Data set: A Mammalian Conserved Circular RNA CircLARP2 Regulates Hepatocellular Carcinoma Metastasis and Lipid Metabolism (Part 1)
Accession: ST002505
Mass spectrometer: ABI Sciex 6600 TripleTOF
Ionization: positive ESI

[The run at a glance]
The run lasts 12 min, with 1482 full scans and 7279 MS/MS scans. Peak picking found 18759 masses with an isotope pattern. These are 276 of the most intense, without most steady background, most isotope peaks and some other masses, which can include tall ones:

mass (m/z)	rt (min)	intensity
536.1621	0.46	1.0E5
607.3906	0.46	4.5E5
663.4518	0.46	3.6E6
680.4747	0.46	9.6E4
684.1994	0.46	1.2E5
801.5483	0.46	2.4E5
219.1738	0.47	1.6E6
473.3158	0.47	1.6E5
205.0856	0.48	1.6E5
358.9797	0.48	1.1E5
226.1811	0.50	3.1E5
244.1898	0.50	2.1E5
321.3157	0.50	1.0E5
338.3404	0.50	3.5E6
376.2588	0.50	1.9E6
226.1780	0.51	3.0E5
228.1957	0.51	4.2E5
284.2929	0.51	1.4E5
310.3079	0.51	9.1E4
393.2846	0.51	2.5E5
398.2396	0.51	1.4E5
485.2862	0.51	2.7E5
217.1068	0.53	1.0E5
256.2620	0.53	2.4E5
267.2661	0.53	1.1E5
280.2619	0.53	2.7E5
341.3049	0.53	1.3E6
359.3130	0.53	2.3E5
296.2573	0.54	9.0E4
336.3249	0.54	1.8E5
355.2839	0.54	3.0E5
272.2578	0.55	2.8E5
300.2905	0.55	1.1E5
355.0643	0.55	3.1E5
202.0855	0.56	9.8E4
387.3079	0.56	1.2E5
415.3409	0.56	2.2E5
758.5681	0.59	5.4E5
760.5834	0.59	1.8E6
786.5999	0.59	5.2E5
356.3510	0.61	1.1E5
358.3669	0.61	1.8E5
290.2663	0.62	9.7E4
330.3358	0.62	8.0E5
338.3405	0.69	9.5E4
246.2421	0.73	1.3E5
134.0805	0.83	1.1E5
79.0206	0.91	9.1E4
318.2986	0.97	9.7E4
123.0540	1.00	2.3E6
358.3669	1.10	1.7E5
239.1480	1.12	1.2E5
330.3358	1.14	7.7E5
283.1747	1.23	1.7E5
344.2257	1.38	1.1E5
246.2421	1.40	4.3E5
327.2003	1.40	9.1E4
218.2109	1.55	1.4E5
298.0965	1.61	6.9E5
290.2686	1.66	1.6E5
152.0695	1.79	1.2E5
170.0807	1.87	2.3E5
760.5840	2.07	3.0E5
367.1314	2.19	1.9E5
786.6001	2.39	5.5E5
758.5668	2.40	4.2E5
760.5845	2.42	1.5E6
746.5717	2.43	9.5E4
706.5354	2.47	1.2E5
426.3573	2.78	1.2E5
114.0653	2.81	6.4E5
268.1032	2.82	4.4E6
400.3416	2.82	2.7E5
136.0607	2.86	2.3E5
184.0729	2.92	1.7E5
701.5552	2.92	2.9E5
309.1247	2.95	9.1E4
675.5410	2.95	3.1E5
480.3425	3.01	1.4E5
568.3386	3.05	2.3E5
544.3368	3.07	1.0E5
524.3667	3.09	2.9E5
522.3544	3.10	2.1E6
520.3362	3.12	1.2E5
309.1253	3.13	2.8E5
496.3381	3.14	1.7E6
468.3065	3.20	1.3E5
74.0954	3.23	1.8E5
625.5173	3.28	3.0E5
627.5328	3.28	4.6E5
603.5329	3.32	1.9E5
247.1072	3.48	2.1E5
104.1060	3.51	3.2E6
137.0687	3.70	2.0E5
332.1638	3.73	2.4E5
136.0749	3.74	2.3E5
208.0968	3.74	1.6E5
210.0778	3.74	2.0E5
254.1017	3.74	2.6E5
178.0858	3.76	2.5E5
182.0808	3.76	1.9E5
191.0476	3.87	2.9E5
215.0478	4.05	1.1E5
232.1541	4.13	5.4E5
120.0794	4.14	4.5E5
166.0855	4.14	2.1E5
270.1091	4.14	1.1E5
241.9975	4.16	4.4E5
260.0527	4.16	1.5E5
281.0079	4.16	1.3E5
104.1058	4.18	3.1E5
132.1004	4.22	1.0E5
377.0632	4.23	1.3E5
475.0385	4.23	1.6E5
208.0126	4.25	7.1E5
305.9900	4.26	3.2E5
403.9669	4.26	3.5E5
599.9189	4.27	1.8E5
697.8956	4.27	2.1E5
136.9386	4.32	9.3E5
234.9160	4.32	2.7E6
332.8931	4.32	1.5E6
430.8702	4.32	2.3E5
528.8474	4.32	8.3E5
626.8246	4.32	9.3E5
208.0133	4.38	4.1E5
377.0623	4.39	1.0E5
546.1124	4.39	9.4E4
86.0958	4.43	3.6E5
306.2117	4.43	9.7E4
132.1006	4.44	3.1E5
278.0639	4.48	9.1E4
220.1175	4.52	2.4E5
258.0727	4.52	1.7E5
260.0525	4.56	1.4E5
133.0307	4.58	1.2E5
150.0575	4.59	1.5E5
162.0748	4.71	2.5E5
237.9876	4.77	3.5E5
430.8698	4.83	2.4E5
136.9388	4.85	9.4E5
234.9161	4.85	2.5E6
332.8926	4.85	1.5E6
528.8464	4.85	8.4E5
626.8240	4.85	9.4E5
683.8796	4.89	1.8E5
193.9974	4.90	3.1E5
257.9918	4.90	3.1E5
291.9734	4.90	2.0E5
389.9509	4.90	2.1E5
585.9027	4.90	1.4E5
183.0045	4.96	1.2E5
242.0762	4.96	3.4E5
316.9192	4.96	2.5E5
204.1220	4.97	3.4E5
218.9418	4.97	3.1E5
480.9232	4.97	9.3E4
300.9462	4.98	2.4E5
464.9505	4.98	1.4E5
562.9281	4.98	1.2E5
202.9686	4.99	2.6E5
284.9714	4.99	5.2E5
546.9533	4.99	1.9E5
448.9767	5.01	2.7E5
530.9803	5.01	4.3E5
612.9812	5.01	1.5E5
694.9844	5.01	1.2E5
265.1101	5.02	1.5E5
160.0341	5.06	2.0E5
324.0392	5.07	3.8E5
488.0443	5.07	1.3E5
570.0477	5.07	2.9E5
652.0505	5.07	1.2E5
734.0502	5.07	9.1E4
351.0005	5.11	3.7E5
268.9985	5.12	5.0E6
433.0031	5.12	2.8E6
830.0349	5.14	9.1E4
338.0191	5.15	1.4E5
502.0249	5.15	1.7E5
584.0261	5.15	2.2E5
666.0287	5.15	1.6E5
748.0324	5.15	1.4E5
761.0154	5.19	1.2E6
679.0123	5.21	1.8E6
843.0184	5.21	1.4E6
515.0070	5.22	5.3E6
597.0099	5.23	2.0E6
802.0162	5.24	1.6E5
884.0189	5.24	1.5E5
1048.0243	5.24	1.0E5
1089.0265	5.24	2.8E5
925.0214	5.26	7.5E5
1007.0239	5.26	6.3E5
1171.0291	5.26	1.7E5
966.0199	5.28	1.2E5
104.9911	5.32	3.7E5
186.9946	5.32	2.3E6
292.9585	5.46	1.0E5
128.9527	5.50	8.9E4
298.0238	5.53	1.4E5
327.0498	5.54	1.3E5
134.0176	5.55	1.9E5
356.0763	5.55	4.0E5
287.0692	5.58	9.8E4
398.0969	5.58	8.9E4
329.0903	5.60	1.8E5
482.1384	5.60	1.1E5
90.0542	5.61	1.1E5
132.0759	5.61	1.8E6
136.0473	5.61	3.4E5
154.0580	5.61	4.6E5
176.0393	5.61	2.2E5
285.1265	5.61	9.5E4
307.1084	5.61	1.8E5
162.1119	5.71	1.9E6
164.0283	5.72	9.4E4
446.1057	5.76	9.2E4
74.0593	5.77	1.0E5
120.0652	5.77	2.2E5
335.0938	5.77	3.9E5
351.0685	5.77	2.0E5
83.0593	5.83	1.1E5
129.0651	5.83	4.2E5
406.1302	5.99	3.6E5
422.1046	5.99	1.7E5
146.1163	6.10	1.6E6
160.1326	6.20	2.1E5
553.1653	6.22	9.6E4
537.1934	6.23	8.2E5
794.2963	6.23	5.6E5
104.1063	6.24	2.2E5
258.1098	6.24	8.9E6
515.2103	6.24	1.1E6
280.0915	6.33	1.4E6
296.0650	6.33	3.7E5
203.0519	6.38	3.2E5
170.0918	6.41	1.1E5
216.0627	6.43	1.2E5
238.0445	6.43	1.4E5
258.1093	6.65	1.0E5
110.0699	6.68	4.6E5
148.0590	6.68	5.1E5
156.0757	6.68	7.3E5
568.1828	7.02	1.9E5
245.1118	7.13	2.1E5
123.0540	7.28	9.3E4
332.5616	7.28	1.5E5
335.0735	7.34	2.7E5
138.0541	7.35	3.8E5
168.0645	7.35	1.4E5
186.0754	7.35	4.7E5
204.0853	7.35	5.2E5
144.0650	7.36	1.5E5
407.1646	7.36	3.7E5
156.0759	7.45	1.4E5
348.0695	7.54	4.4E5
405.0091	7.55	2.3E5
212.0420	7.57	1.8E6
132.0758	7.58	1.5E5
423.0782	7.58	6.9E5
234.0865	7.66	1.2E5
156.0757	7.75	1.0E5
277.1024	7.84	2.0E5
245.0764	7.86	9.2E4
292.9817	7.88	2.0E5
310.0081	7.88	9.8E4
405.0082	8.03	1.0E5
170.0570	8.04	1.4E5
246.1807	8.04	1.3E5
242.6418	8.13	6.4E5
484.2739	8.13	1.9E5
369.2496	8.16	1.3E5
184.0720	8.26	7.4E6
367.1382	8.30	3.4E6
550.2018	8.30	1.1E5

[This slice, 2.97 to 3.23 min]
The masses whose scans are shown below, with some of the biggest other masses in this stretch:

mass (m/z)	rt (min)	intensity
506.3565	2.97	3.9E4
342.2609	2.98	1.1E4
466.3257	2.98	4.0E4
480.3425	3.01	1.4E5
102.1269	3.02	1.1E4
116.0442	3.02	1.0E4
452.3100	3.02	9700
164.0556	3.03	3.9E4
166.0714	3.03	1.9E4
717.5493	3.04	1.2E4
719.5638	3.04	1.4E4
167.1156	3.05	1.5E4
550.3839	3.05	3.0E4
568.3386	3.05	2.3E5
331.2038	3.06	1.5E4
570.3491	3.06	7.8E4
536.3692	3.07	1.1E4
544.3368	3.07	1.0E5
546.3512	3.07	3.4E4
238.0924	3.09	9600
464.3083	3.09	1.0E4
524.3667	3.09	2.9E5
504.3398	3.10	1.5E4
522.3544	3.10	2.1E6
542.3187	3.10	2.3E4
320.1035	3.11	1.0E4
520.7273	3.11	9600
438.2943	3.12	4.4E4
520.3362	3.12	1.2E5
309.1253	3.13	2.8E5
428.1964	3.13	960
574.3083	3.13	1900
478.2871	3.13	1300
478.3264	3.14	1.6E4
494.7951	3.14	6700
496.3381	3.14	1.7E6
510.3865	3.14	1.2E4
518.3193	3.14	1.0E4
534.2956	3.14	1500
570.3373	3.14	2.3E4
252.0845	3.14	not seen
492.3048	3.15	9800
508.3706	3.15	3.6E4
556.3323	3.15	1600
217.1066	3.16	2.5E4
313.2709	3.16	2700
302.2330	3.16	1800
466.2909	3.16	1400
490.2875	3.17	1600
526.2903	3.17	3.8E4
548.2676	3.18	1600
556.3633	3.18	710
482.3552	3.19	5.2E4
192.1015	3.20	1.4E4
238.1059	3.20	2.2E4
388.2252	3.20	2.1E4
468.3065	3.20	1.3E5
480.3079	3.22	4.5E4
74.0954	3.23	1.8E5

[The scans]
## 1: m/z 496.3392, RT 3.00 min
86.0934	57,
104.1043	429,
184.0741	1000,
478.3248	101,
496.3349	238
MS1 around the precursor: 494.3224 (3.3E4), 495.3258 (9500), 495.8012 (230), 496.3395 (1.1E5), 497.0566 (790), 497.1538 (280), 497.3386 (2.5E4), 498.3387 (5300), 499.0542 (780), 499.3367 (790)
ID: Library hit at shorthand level: LPC 16:0 | C24H50NO7P | [M+H]+.
Fragment ions:
  478.3248 = C24H49NO6P+ (H2O lost)
  496.3349 = C24H51NO7P+ (precursor)

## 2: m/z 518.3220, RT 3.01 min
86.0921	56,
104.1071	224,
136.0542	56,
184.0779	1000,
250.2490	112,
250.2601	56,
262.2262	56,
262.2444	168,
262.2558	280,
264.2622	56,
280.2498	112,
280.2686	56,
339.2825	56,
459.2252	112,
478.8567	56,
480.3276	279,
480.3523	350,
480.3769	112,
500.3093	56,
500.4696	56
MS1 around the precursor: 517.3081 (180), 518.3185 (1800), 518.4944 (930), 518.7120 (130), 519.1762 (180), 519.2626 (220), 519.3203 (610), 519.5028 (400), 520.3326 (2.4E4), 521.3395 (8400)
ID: Comes out with scan 1, and together they fit one molecule, C24H50NO7P, as [M+H]+ there and [M+Na]+ here. So this ion is probably C24H50NNaO7P+.

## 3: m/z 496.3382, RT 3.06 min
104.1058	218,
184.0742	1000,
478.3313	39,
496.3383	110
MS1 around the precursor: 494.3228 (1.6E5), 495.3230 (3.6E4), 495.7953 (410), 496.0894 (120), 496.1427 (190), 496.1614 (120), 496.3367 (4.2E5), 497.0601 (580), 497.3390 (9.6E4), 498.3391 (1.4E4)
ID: Level 3: LPC 16:0 | C24H50NO7P | [M+H]+.
Fragment ions:
  104.1058 = C5H14NO+
  496.3383 = C24H51NO7P+ (precursor)

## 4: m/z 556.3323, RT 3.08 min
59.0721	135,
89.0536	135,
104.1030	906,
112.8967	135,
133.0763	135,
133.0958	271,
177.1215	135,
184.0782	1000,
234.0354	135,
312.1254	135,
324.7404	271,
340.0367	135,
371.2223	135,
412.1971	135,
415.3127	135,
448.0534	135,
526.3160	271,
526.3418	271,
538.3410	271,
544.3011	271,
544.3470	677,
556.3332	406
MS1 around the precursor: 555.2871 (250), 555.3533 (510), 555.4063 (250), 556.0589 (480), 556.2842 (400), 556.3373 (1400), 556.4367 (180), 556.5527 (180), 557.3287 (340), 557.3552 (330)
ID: Best ion formula, uncertain: C27H52NNaO7P+. This ion alone may not settle the call.

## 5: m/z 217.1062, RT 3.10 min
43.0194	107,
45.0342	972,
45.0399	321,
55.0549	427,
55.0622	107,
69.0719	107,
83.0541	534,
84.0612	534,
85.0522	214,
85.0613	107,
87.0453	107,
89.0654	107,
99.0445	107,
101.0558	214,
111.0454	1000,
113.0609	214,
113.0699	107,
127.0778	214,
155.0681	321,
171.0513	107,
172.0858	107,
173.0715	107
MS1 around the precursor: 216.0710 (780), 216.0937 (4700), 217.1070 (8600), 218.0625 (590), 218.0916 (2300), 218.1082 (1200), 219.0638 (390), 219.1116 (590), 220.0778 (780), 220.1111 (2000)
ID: Best ion formula, uncertain: C10H17O5+. Much of the strong signal is not assigned to this ion.

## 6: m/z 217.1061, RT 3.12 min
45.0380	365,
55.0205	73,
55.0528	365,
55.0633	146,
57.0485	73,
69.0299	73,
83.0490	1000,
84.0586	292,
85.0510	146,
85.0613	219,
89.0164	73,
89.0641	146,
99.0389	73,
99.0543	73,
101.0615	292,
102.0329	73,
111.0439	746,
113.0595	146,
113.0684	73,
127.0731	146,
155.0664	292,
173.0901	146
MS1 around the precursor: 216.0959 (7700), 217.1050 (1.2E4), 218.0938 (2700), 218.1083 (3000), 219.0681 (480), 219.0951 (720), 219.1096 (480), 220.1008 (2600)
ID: Best ion formula, uncertain: C10H17O5+. (p = 0.80).
Chance of each structure for C10H16O5 [M+H]+:
  Lactone G (AA-DEG), O=C1CCCCC(=O)OCCOCCO1, p=0.34
  not listed, p=0.66
Fragment ions:
  55.0528 = C4H7+ (C6H10O5 lost)
  83.0490 = C5H7O+ (C5H10O4 lost)
  111.0439 = C6H7O2+ (C4H10O3 lost)
  113.0595 = C6H9O2+ (C4H8O3 lost)

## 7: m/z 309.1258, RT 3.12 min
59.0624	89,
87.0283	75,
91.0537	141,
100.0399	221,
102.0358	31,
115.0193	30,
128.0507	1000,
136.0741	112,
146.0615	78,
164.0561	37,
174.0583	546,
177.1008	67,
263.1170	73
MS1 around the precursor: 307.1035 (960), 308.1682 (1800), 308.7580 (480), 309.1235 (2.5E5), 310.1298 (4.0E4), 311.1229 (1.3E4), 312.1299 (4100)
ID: [M+H]+ of C15H20N2O3S, probably benzylpenilloic acid, CC1(C)SC(CNC(=O)Cc2ccccc2)NC1C(=O)O. (p = 0.78). Likely class: Carboxylic acids and derivatives.
Chance of each structure for C15H20N2O3S [M+H]+:
  benzylpenilloic acid, CC1(C)SC(CNC(=O)Cc2ccccc2)NC1C(=O)O, p=0.78
  not listed, p=0.22
Fragment ions:
  91.0537 = C7H7+ benzyl/tropylium
  100.0399 = C4H6NO2+
  128.0507 = C9H6N+ (C6H15NO3S lost)
  174.0583 = C7H12NO2S+ from *CC1NC(C(=O)O)C(C)(C)S1
  177.1008 = C10H13N2O+ (C5H8O2S lost)

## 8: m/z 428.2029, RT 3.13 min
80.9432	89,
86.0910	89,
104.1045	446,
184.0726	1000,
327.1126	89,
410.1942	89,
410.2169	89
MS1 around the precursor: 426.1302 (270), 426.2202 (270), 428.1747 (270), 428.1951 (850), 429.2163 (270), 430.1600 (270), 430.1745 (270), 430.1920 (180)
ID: Not annotated.

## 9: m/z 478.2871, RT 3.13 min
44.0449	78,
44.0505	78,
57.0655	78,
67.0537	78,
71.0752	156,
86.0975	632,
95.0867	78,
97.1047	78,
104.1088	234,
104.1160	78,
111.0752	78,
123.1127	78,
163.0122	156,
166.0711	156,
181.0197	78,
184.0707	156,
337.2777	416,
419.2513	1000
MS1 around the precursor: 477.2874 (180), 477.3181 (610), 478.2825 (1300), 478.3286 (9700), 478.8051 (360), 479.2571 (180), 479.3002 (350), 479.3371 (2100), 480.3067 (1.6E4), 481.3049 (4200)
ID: Best ion formula, uncertain: C23H45NO7P+. A better scan would help confirm this. The spectrum may be mixed.

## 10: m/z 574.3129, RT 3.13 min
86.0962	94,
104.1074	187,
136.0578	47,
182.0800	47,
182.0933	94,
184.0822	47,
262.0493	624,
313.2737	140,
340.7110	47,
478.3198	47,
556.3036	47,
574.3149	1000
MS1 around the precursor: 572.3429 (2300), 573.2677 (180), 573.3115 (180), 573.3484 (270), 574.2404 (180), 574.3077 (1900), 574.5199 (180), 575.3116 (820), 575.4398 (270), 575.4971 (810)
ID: Ranked ion formulas (unconfirmed): C28H49NO9P+, score 0.78; C30H44N3O8+, score 0.13. If right, neutral C28H48NO9P, [M+H]+. Under C28H49NO9P+: peaks explained: 556.3036 C28H47NO8P+, 478.3198 C27H44NO6+, 313.2737 C19H37O3+, 184.0822 C5H14NO6+, 182.0933 C6H17NO3P+, 182.0800 C9H12NO3+, 104.1074 C5H14NO+, 86.0962 C5H12N+.

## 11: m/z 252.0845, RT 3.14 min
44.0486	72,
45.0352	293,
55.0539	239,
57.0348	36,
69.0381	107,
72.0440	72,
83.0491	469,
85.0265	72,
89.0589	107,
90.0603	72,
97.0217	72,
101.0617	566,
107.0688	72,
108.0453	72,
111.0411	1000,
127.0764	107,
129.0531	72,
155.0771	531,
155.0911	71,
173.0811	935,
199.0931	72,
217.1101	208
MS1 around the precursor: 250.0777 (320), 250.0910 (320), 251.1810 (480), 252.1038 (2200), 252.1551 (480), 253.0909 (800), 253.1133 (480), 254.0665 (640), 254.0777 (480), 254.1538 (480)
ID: Fragments with one fitting formula: 127.0764 C7H11O2+, 108.0453 C6H6NO+, 107.0688 C4H11O3+, 89.0589 C4H9O2+, 72.0440 C3H6NO+, 55.0539 C4H7+, 44.0486 C2H6N+.

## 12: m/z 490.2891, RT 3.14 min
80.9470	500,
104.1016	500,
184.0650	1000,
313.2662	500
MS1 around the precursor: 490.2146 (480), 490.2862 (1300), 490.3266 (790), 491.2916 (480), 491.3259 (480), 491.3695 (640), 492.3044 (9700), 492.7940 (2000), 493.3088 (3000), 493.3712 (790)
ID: A weak lead: LPC 14:0, C22H46NO7P, [M+Na]+. This ion alone may not settle the call. (p = 0.59)

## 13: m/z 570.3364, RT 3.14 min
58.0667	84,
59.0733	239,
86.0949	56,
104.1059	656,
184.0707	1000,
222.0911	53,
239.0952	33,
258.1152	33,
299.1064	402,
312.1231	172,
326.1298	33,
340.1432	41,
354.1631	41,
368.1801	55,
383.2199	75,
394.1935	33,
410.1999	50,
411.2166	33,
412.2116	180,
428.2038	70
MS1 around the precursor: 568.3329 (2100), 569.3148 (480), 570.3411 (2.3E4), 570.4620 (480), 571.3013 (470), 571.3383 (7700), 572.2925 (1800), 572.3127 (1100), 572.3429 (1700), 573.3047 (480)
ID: Ion formula C30H51NO7P+; adduct and structure open. The selected precursor is its M+2 isotope peak. (p = 0.94)

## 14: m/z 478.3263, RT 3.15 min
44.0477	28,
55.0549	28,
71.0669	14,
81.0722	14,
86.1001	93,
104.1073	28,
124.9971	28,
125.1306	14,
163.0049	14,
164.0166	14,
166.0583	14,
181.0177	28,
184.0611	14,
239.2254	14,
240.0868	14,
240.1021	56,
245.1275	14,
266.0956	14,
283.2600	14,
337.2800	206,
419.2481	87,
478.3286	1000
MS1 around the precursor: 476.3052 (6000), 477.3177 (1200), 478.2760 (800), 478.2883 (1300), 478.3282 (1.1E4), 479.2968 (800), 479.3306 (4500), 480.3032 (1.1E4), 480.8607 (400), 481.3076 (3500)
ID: Comes out with scan 1, whose fragments include this mass, so it may be a piece broken off in the ion source. Going by this scan only: Best ion formula, uncertain: C24H49NO6P+. A better scan would help confirm this.

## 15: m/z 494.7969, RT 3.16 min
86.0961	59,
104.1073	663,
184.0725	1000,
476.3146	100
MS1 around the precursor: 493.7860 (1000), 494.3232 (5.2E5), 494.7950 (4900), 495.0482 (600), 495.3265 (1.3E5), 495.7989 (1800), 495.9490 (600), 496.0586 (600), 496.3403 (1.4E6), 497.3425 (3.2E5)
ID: Fragments with one fitting formula: 104.1073 C5H14NO+, 86.0961 C5H12N+. The spectrum may be mixed.

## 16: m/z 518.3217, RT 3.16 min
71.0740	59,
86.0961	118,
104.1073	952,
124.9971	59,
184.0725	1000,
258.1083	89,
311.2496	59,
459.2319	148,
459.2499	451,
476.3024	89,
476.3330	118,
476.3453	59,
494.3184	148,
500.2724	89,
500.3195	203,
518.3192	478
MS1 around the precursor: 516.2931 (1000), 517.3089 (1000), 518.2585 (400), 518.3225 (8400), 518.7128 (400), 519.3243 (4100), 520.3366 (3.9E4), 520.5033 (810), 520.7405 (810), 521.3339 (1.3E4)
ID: Appears at about the same time as scan 1, and together they fit one molecule, C24H50NO7P, as [M+H]+ there and [M+Na]+ here. Going by this scan only: Likely formula C26H48NO7P ([M+H]+, ion C26H49NO7P+). (p = 0.84). Likely class: Glycerophospholipids.
Fragment ions:
  86.0961 = C5H12N+
  104.1073 = C5H14NO+
  184.0725 = C5H15NO4P+
  258.1083 = C8H21NO6P+
  459.2499 = C23H40O7P+ (C3H9N lost)
  518.3192 = C26H49NO7P+ (precursor)

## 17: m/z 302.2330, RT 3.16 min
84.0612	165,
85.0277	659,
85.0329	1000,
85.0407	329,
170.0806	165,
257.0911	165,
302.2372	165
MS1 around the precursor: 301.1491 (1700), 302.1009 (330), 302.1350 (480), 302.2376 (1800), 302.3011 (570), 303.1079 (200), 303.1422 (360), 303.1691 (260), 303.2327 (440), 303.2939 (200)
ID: Best ion formula, uncertain: C16H32NO4+. A better scan would help confirm this. Much of the strong signal is not assigned to this ion.

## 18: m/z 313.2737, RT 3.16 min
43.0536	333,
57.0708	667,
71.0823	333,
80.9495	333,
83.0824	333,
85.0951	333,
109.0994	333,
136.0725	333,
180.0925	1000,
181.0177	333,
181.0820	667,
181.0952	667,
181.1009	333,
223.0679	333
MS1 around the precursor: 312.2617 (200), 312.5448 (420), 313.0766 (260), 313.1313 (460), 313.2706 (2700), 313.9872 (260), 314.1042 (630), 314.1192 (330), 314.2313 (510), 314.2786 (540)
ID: Ion formula C19H37O3+; adduct and structure open. Possibly formed in the source. Much of the strong signal is not assigned to this ion.

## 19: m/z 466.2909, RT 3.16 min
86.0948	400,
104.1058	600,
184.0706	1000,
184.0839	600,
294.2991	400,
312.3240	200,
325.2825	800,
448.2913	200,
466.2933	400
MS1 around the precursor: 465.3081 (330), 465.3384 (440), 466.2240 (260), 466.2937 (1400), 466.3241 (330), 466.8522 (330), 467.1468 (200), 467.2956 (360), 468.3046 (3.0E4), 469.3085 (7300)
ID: Best ion formula, uncertain: C22H45NO7P+.

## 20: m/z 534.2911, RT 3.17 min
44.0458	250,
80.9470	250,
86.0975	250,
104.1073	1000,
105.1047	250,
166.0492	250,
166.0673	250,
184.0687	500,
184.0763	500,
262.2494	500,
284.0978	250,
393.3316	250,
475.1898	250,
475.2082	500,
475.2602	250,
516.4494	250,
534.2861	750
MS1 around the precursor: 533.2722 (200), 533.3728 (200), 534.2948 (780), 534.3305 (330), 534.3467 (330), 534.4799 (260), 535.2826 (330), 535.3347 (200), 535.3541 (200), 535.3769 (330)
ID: Comes out with scan 1, and the two masses fit one molecule, C24H50NO7P, as [M+H]+ there and [M+K]+ here. From this scan alone: Fragments with one fitting formula: 104.1073 C5H14NO+, 86.0975 C5H12N+. The spectrum may be mixed.

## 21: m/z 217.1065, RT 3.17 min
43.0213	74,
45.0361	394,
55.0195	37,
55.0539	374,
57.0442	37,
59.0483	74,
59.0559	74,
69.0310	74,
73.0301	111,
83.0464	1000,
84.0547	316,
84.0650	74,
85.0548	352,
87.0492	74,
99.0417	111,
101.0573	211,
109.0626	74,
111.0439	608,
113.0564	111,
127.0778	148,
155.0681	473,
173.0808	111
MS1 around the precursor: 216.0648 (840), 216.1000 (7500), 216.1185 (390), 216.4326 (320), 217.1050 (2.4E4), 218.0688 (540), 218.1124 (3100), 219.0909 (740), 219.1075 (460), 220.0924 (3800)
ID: Best ion formula, uncertain: C10H17O5+. A better scan would help confirm this. Much of the strong signal is not assigned to this ion.

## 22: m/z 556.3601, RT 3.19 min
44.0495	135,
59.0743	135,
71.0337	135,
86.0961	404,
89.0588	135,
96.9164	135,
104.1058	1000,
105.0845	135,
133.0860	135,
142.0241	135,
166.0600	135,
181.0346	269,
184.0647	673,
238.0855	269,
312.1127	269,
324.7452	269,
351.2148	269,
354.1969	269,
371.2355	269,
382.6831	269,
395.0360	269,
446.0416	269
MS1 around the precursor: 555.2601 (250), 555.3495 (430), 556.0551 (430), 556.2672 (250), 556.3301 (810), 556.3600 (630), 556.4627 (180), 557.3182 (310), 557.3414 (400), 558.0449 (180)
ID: Fragments with one fitting formula: 104.1058 C5H14NO+, 89.0588 C4H9O2+, 86.0961 C5H12N+, 44.0495 C2H6N+. The spectrum may be mixed.

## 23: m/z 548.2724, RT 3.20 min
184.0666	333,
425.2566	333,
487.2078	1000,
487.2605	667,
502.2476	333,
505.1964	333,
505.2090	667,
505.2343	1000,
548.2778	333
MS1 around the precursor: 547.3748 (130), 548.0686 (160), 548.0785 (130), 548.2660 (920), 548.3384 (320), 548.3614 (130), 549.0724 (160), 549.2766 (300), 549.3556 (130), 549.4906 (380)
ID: A weak lead: LPE 22:6, C27H44NO7P, [M+Na]+. This ion alone may not settle the call. (p = 0.68).
Fragment ions:
  487.2605 = C26H41NaO5P+ (CH3NO2 lost)
  505.2343 = C25H39NaO7P+ (C2H5N lost)
  548.2778 = C27H44NNaO7P+ (precursor)

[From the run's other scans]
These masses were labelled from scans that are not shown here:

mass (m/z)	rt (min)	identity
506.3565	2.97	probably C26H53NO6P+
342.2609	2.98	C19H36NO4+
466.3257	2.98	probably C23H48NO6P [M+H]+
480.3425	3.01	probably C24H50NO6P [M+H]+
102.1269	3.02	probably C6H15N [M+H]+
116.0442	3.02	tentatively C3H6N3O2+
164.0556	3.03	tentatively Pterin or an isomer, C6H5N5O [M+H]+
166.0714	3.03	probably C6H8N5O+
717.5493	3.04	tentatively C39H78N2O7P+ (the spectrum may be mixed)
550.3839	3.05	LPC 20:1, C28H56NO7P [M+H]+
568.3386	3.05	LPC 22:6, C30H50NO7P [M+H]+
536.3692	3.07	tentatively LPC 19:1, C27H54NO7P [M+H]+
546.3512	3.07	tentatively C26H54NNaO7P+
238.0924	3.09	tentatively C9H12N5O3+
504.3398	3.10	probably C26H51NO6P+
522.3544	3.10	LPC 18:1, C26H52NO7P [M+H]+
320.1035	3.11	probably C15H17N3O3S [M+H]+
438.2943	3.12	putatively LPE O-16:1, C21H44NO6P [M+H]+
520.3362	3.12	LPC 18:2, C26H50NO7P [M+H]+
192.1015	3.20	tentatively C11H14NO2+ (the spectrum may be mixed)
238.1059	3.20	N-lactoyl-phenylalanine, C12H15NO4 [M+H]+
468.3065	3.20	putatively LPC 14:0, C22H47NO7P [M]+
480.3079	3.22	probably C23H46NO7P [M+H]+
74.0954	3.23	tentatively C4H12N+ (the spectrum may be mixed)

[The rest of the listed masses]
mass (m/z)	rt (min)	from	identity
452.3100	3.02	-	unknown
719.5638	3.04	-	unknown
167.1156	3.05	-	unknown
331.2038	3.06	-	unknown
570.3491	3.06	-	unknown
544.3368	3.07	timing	probably [M+Na]+ of the molecule that gives 522.3544 (LPC 18:1)
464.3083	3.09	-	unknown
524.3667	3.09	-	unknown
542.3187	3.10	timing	probably [M+Na]+ of the molecule that gives 520.3362 (LPC 18:2)
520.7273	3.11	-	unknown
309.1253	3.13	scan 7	likely benzylpenilloic acid, C15H20N2O3S [M+H]+
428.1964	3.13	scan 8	unknown
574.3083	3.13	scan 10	unknown
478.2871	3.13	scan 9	tentatively C23H45NO7P+ (the spectrum may be mixed)
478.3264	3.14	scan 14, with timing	C24H49NO6P+, probably an in-source fragment of the molecule that gives 496.3381 (putatively LPC 16:0)
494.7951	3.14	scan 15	unknown
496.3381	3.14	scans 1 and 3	putatively LPC 16:0, C24H50NO7P [M+H]+
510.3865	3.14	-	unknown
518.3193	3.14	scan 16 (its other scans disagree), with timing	probably C26H48NO7P [M+H]+, though it may just be [M+Na]+ of the molecule that gives 496.3381 (putatively LPC 16:0)
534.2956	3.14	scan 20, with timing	probably [M+K]+ of the molecule that gives 496.3381 (putatively LPC 16:0)
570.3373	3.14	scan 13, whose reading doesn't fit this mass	unknown
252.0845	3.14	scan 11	unknown
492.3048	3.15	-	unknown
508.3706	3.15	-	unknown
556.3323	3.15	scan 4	tentatively C27H52NNaO7P+
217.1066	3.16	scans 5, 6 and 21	tentatively C10H17O5+ (the spectrum may be mixed)
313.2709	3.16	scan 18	probably C19H37O3+ (the spectrum may be mixed)
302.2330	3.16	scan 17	tentatively C16H32NO4+ (the spectrum may be mixed)
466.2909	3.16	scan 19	tentatively C22H45NO7P+
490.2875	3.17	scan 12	tentatively LPC 14:0, C22H46NO7P [M+Na]+
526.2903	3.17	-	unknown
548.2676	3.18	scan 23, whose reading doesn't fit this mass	unknown
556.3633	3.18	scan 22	unknown
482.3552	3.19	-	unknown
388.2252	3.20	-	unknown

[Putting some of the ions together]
- At 3.10 min, 2 masses probably come from one molecule, LPC 18:1 (C26H52NO7P): 522.3544 [M+H]+ and 544.3368 [M+Na]+.
- At 3.12 min, 2 masses probably come from one molecule, LPC 18:2 (C26H50NO7P): 520.3362 [M+H]+ and 542.3187 [M+Na]+.
- At 3.14 min, 3 masses probably come from one molecule, putatively LPC 16:0 (C24H50NO7P): 496.3381 [M+H]+, 534.2956 [M+K]+ and 478.3264 fragment.